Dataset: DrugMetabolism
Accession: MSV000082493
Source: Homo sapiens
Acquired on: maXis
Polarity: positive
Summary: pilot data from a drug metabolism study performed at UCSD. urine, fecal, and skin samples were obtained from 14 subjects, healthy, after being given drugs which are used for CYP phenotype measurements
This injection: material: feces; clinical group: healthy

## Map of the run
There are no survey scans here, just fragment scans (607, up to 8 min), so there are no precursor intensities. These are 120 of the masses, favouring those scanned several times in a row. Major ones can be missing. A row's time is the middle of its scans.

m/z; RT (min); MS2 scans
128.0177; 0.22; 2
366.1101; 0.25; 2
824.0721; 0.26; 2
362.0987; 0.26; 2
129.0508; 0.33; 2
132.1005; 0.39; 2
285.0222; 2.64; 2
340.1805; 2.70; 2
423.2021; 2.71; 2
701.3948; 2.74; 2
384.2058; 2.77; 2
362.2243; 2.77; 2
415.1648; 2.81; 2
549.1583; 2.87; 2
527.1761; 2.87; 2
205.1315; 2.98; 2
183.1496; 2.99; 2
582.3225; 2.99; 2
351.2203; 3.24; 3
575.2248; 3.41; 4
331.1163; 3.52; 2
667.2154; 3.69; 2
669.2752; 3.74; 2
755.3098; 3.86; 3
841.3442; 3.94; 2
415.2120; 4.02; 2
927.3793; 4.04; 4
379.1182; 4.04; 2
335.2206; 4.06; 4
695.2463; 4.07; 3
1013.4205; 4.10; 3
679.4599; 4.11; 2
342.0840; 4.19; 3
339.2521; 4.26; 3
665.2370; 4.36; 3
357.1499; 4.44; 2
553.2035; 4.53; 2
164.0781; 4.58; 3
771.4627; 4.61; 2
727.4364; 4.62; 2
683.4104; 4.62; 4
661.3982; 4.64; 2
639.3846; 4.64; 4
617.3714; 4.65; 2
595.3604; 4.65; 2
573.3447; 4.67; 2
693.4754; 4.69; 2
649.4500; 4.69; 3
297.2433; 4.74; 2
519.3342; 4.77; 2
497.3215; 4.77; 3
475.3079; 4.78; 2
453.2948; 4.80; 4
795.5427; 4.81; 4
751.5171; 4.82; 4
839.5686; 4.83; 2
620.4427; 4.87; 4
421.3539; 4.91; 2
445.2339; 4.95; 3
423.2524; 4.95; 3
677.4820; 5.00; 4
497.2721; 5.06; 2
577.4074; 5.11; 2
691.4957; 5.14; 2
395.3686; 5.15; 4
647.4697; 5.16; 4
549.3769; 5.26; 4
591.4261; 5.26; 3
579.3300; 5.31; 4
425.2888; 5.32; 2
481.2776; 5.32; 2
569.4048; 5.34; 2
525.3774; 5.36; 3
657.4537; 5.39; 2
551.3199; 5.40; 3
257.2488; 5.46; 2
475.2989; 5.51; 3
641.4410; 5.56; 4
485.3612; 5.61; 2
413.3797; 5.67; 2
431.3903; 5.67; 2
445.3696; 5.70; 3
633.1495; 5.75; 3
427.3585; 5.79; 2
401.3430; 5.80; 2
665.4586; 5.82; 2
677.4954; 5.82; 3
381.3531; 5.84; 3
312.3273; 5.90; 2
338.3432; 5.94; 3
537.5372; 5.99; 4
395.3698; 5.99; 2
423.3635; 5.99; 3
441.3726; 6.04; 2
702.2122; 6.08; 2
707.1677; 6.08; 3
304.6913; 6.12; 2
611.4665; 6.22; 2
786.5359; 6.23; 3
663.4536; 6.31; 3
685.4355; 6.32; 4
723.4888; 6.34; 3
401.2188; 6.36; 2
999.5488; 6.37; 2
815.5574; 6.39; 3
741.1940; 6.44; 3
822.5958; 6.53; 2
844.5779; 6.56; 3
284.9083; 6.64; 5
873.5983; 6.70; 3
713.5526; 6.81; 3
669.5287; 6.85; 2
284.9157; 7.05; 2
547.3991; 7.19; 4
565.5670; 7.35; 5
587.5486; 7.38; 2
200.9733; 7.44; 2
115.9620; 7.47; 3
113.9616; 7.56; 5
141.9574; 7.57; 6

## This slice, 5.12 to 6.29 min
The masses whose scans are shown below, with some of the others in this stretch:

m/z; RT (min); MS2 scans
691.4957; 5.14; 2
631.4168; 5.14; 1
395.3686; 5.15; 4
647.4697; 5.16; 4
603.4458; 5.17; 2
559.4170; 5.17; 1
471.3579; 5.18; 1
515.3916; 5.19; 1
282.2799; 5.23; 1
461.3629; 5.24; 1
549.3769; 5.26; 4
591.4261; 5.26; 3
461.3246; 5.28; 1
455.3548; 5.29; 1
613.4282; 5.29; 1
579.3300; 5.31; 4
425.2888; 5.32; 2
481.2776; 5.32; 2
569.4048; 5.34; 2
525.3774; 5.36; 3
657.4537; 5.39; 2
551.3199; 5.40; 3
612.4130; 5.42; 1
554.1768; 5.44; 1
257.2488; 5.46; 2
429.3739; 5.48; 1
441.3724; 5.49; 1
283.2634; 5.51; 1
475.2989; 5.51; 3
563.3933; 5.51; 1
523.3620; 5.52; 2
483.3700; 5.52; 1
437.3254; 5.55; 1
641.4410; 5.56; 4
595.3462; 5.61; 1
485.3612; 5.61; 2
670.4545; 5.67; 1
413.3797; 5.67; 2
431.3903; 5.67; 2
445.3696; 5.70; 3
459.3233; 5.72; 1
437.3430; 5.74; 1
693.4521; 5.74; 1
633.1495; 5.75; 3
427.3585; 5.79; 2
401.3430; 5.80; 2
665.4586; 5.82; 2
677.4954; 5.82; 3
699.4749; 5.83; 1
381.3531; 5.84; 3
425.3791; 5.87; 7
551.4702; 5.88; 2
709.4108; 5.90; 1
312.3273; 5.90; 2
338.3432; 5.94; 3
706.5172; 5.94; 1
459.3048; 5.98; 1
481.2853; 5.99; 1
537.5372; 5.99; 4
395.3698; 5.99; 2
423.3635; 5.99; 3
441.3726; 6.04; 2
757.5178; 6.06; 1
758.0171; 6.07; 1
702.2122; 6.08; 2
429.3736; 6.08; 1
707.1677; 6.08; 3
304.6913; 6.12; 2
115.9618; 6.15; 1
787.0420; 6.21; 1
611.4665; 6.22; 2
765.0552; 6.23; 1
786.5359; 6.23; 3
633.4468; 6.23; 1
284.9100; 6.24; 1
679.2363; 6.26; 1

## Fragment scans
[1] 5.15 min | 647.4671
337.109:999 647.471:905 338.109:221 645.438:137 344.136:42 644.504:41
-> Formula candidates: C34H67N2O7S+, score 0.26. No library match.

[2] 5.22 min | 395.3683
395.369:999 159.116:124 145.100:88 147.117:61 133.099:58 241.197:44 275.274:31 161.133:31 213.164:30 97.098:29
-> C29H47+; most likely C29H50O2 as [M+H-2H2O]+. No structure assigned.
Peak formulas, by exact mass:
- 133.099 C10H13+
- 145.100 C11H13+
- 147.117 C11H15+
- 159.116 C12H15+
- 161.133 C12H17+
- 213.164 C16H21+
- 275.274 C20H35+
- 395.369 C29H47+ (precursor)

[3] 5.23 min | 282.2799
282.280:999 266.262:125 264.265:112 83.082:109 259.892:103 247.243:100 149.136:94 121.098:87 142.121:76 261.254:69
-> Ion formula probably C18H36NO+.

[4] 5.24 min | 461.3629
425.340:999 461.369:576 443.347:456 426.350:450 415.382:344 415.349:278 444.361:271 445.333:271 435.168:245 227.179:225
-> Ion formula probably C29H49O4+.

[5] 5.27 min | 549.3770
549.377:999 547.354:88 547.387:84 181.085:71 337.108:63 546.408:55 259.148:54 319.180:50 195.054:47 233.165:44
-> Ion formula probably C32H53O7+. A better scan would help confirm this.

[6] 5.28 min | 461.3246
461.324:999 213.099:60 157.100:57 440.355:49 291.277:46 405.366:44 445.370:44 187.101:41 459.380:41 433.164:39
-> Ion formula probably C28H45O5+. A better scan would help confirm this.

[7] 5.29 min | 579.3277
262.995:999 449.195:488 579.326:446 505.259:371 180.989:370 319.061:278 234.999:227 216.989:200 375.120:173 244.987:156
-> Ion formula probably C28H52O10P+.
Peak formulas, by exact mass:
- 180.989 C4H6O6P+
- 216.989 C7H6O6P+
- 234.999 C7H8O7P+
- 449.195 C20H34O9P+
- 505.259 C24H42O9P+
- 579.326 C28H52O10P+ (precursor)

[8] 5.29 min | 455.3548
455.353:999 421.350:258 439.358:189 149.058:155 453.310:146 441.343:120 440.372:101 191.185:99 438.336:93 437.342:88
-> Ion formula C30H47O3+; adduct and structure open. A better scan would help confirm this.

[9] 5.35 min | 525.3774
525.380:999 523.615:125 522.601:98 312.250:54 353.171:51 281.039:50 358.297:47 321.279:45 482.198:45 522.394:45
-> Ion formula probably C28H54NaO7+. A better scan would help confirm this.

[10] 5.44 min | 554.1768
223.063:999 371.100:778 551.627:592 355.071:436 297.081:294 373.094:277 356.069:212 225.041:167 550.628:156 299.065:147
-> Likely siloxane background ion.

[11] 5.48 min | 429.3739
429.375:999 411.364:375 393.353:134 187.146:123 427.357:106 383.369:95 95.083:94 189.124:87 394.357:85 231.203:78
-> Ion formula probably C29H49O2+.

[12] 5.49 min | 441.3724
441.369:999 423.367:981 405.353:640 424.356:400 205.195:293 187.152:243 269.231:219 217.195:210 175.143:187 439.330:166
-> Ion formula probably C30H49O2+.

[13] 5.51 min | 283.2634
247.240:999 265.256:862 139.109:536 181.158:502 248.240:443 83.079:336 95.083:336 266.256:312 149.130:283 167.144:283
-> Ion formula C18H35O2+; adduct and structure open. Some main peaks are unassigned, so the spectrum may be mixed.

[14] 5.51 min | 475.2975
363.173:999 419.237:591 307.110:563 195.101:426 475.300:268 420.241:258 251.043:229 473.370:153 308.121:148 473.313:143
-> Ion formula probably C28H44O4P+.
Peak formulas, by exact mass:
- 251.043 C12H12O4P+
- 307.110 C16H20O4P+
- 363.173 C20H28O4P+
- 475.300 C28H44O4P+ (precursor)
Chance of each structure for C28H43O4P [M+H]+:
- CC(C)(C)CC(C)(C)c1ccc(OP(=O)(O)Oc2ccc(C(C)(C)CC(C)(C)C)cc2)cc1 19%
- bis(2,4-ditert-butylphenyl) hydrogen phosphate, CC(C)(C)c1ccc(OP(=O)(O)Oc2ccc(C(C)(C)C)cc2C(C)(C)C)c(C(C)(C)C)c1 5%
- none of these 76%

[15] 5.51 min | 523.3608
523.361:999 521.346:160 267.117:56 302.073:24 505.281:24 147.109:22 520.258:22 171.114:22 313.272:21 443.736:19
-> Ion formula probably C28H52NaO7+. A better scan would help confirm this.

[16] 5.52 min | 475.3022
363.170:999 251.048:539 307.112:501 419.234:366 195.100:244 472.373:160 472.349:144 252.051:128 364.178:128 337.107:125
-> Ion formula probably C28H44O4P+. A better scan would help confirm this.

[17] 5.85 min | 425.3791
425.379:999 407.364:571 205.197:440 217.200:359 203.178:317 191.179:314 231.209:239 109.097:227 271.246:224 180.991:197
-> Ion formula C30H49O+; adduct and structure open.

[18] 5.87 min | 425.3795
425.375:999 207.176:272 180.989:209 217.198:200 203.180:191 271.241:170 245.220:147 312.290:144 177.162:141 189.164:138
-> Ion formula C30H49O+; adduct and structure open. A better scan would help confirm this.

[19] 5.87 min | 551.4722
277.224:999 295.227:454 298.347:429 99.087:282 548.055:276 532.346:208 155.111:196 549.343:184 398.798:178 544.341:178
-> Ion formula probably C34H63O5+. A better scan would help confirm this.

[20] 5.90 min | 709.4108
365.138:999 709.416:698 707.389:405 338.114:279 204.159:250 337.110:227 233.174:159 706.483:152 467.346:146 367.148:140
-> No formula scored well. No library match.

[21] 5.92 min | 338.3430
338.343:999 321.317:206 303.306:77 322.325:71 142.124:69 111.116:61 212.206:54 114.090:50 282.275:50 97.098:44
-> Likely the lipid FA 22:1 amide (C22H43NO, [M+H]+).
Peak formulas, by exact mass:
- 111.116 C8H15+
- 114.090 C6H12NO+
- 303.306 C22H39+
- 321.317 C22H41O+
- 338.343 C22H44NO+ (precursor)

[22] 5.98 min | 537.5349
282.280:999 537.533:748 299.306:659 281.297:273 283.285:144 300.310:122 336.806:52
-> Tentatively N-[2-(hexadecanoylamino)ethyl]hexadecanamide, CCCCCCCCCCCCCCCC(=O)NCCNC(=O)CCCCCCCCCCCCCCC or a related isomer (C34H68N2O2, [M+H]+). Class: Fatty Acyls. A better scan would help confirm this.
Peak formulas, by exact mass:
- 282.280 C18H36NO+
- 299.306 C18H39N2O+
- 537.533 C34H69N2O2+ (precursor)

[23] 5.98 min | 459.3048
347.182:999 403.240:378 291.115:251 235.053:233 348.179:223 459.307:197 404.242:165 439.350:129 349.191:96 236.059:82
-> Ion formula probably C30H39N2O2+. A better scan would help confirm this.

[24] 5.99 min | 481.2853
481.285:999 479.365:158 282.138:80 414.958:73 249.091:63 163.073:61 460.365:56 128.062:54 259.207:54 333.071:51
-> Ion formula probably C30H38N2NaO2+. This ion alone may not settle the call.

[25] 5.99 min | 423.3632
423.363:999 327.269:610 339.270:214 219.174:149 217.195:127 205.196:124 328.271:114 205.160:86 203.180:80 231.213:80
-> C30H47O+; most likely C30H46O as [M+H]+. No structure assigned.
Peak formulas, by exact mass:
- 203.180 C15H23+
- 205.196 C15H25+
- 217.195 C16H25+
- 219.174 C15H23O+
- 327.269 C23H35O+
- 339.270 C24H35O+
- 423.363 C30H47O+ (precursor)

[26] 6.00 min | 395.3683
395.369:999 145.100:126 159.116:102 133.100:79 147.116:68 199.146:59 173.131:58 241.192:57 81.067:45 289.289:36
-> Ion formula probably C29H47+. Class: Steroids and steroid derivatives.
Peak formulas, by exact mass:
- 133.100 C10H13+
- 145.100 C11H13+
- 147.116 C11H15+
- 159.116 C12H15+
- 173.131 C13H17+
- 199.146 C15H19+
- 241.192 C18H25+
- 289.289 C21H37+
- 395.369 C29H47+ (precursor)
Chance of each structure:
- Ikshusterol, CCC(CCC(C)C1CCC2C3C(O)C=C4CC(O)CCC4(C)C3CCC12C)C(C)C as [M+H-2H2O]+ 19%
- Stigmast-4-ene-3,6-diol, CCC(CCC(C)C1CCC2C3CC(O)C4=CC(O)CCC4(C)C3CCC12C)C(C)C as [M+H-2H2O]+ 4%
- CCC(CCC(C)C1CCC2C3C=CC4=CC=CCC4(C)C3CCC12C)C(C)C as [M+H]+ 4%
- none of these 73%

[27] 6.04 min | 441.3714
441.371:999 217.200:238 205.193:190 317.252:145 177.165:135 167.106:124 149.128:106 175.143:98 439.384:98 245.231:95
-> Ion formula probably C30H49O2+.

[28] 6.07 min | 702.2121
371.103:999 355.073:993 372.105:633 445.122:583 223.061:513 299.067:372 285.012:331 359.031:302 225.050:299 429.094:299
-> Likely siloxane background ion.

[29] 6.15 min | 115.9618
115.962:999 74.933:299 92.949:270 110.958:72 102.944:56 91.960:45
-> Likely inorganic or metal-containing ion. A better scan would help confirm this.

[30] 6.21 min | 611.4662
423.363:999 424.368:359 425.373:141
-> C39H63O5+; most likely C39H62O5 as [M+H]+. No structure assigned. Class: Prenol lipids.
Peak formulas, by exact mass:
- 423.363 C30H47O+

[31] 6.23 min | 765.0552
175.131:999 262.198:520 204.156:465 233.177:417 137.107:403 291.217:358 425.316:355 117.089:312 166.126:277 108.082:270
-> No formula scored well. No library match.

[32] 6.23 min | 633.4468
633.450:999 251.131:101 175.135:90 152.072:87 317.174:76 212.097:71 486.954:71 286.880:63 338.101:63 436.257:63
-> Appears at about the same time as scan 30, and the two masses fit one molecule, C39H62O5, as [M+H]+ there and [M+Na]+ here. That would make the ion C39H62NaO5+.

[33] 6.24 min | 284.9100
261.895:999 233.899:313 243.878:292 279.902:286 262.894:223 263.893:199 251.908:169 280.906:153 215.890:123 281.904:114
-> Likely inorganic or metal-containing ion. A better scan would help confirm this.

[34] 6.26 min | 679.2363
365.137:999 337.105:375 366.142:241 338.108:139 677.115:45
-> Formula candidates: C36H39O13+, score 0.25. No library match.

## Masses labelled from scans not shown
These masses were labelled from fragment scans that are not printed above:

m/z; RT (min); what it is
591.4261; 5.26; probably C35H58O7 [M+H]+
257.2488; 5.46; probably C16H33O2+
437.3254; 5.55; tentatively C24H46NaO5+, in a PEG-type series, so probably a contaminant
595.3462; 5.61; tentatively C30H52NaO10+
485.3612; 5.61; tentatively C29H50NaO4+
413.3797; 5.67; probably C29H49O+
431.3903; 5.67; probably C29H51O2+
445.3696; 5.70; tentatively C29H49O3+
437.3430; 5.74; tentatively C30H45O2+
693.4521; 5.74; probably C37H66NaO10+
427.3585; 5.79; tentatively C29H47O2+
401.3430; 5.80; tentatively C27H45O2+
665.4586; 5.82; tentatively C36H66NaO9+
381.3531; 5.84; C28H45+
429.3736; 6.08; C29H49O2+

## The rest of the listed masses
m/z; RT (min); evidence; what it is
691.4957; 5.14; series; likely an ethoxylated polymer, one of a series 44.026 Da apart in neutral mass
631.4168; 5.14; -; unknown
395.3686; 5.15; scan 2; probably C29H50O2 [M+H-2H2O]+
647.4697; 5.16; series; likely an ethoxylated polymer, one of a series 44.026 Da apart in neutral mass
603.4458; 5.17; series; likely an ethoxylated polymer, one of a series 44.026 Da apart in neutral mass
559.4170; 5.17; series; likely an ethoxylated polymer, one of a series 44.026 Da apart in neutral mass
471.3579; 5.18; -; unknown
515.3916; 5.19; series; likely an ethoxylated polymer, one of a series 44.026 Da apart in neutral mass
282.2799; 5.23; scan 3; tentatively C18H36NO+
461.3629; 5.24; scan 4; tentatively C29H49O4+
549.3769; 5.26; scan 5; tentatively C32H53O7+
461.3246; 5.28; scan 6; tentatively C28H45O5+
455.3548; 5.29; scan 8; probably C30H47O3+
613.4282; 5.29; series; likely an ethoxylated polymer, one of a series 44.026 Da apart in neutral mass
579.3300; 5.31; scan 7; tentatively C28H52O10P+
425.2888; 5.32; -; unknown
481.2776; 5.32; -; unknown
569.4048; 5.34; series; likely an ethoxylated polymer, one of a series 44.026 Da apart in neutral mass
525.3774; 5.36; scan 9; tentatively C28H54NaO7+, in a PEG-type series, so probably a contaminant
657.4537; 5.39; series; likely an ethoxylated polymer, one of a series 44.026 Da apart in neutral mass
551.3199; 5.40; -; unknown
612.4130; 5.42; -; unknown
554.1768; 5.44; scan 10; probably a siloxane background ion
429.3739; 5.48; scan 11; tentatively C29H49O2+
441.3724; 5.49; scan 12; tentatively C30H49O2+
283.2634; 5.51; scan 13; probably C18H35O2+ (the spectrum may be mixed)
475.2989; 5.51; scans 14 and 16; tentatively C28H44O4P+
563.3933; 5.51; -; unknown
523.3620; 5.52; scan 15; tentatively C28H52NaO7+
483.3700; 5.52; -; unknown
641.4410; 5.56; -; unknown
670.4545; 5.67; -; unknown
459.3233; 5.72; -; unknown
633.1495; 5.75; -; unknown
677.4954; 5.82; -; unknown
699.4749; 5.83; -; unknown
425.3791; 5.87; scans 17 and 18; probably C30H49O+
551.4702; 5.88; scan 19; tentatively C34H63O5+
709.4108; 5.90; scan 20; unknown
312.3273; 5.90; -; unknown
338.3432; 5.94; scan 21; likely FA 22:1 amide, C22H43NO [M+H]+, usually a lab contaminant
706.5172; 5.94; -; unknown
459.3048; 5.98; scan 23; tentatively C30H39N2O2+
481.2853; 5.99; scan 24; tentatively C30H38N2NaO2+
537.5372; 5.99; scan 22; tentatively N-[2-(hexadecanoylamino)ethyl]hexadecanamide or an isomer, C34H68N2O2 [M+H]+, usually a lab contaminant
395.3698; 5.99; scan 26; tentatively C29H47+
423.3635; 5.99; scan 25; probably C30H46O [M+H]+
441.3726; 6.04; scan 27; tentatively C30H49O2+
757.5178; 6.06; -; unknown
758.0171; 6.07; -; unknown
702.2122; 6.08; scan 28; probably a siloxane background ion
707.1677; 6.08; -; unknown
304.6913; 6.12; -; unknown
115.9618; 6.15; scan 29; probably an inorganic or metal-containing ion
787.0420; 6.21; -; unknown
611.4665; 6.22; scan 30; probably C39H62O5 [M+H]+
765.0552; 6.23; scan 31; unknown
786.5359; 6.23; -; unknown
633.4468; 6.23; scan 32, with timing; probably [M+Na]+ of the molecule that gives 611.4665 (C39H62O5)
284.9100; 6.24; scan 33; probably an inorganic or metal-containing ion
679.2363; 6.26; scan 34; unknown

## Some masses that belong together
- At 6.22 min, 2 masses probably come from one molecule, C39H62O5: 611.4665 [M+H]+ and 633.4468 [M+Na]+.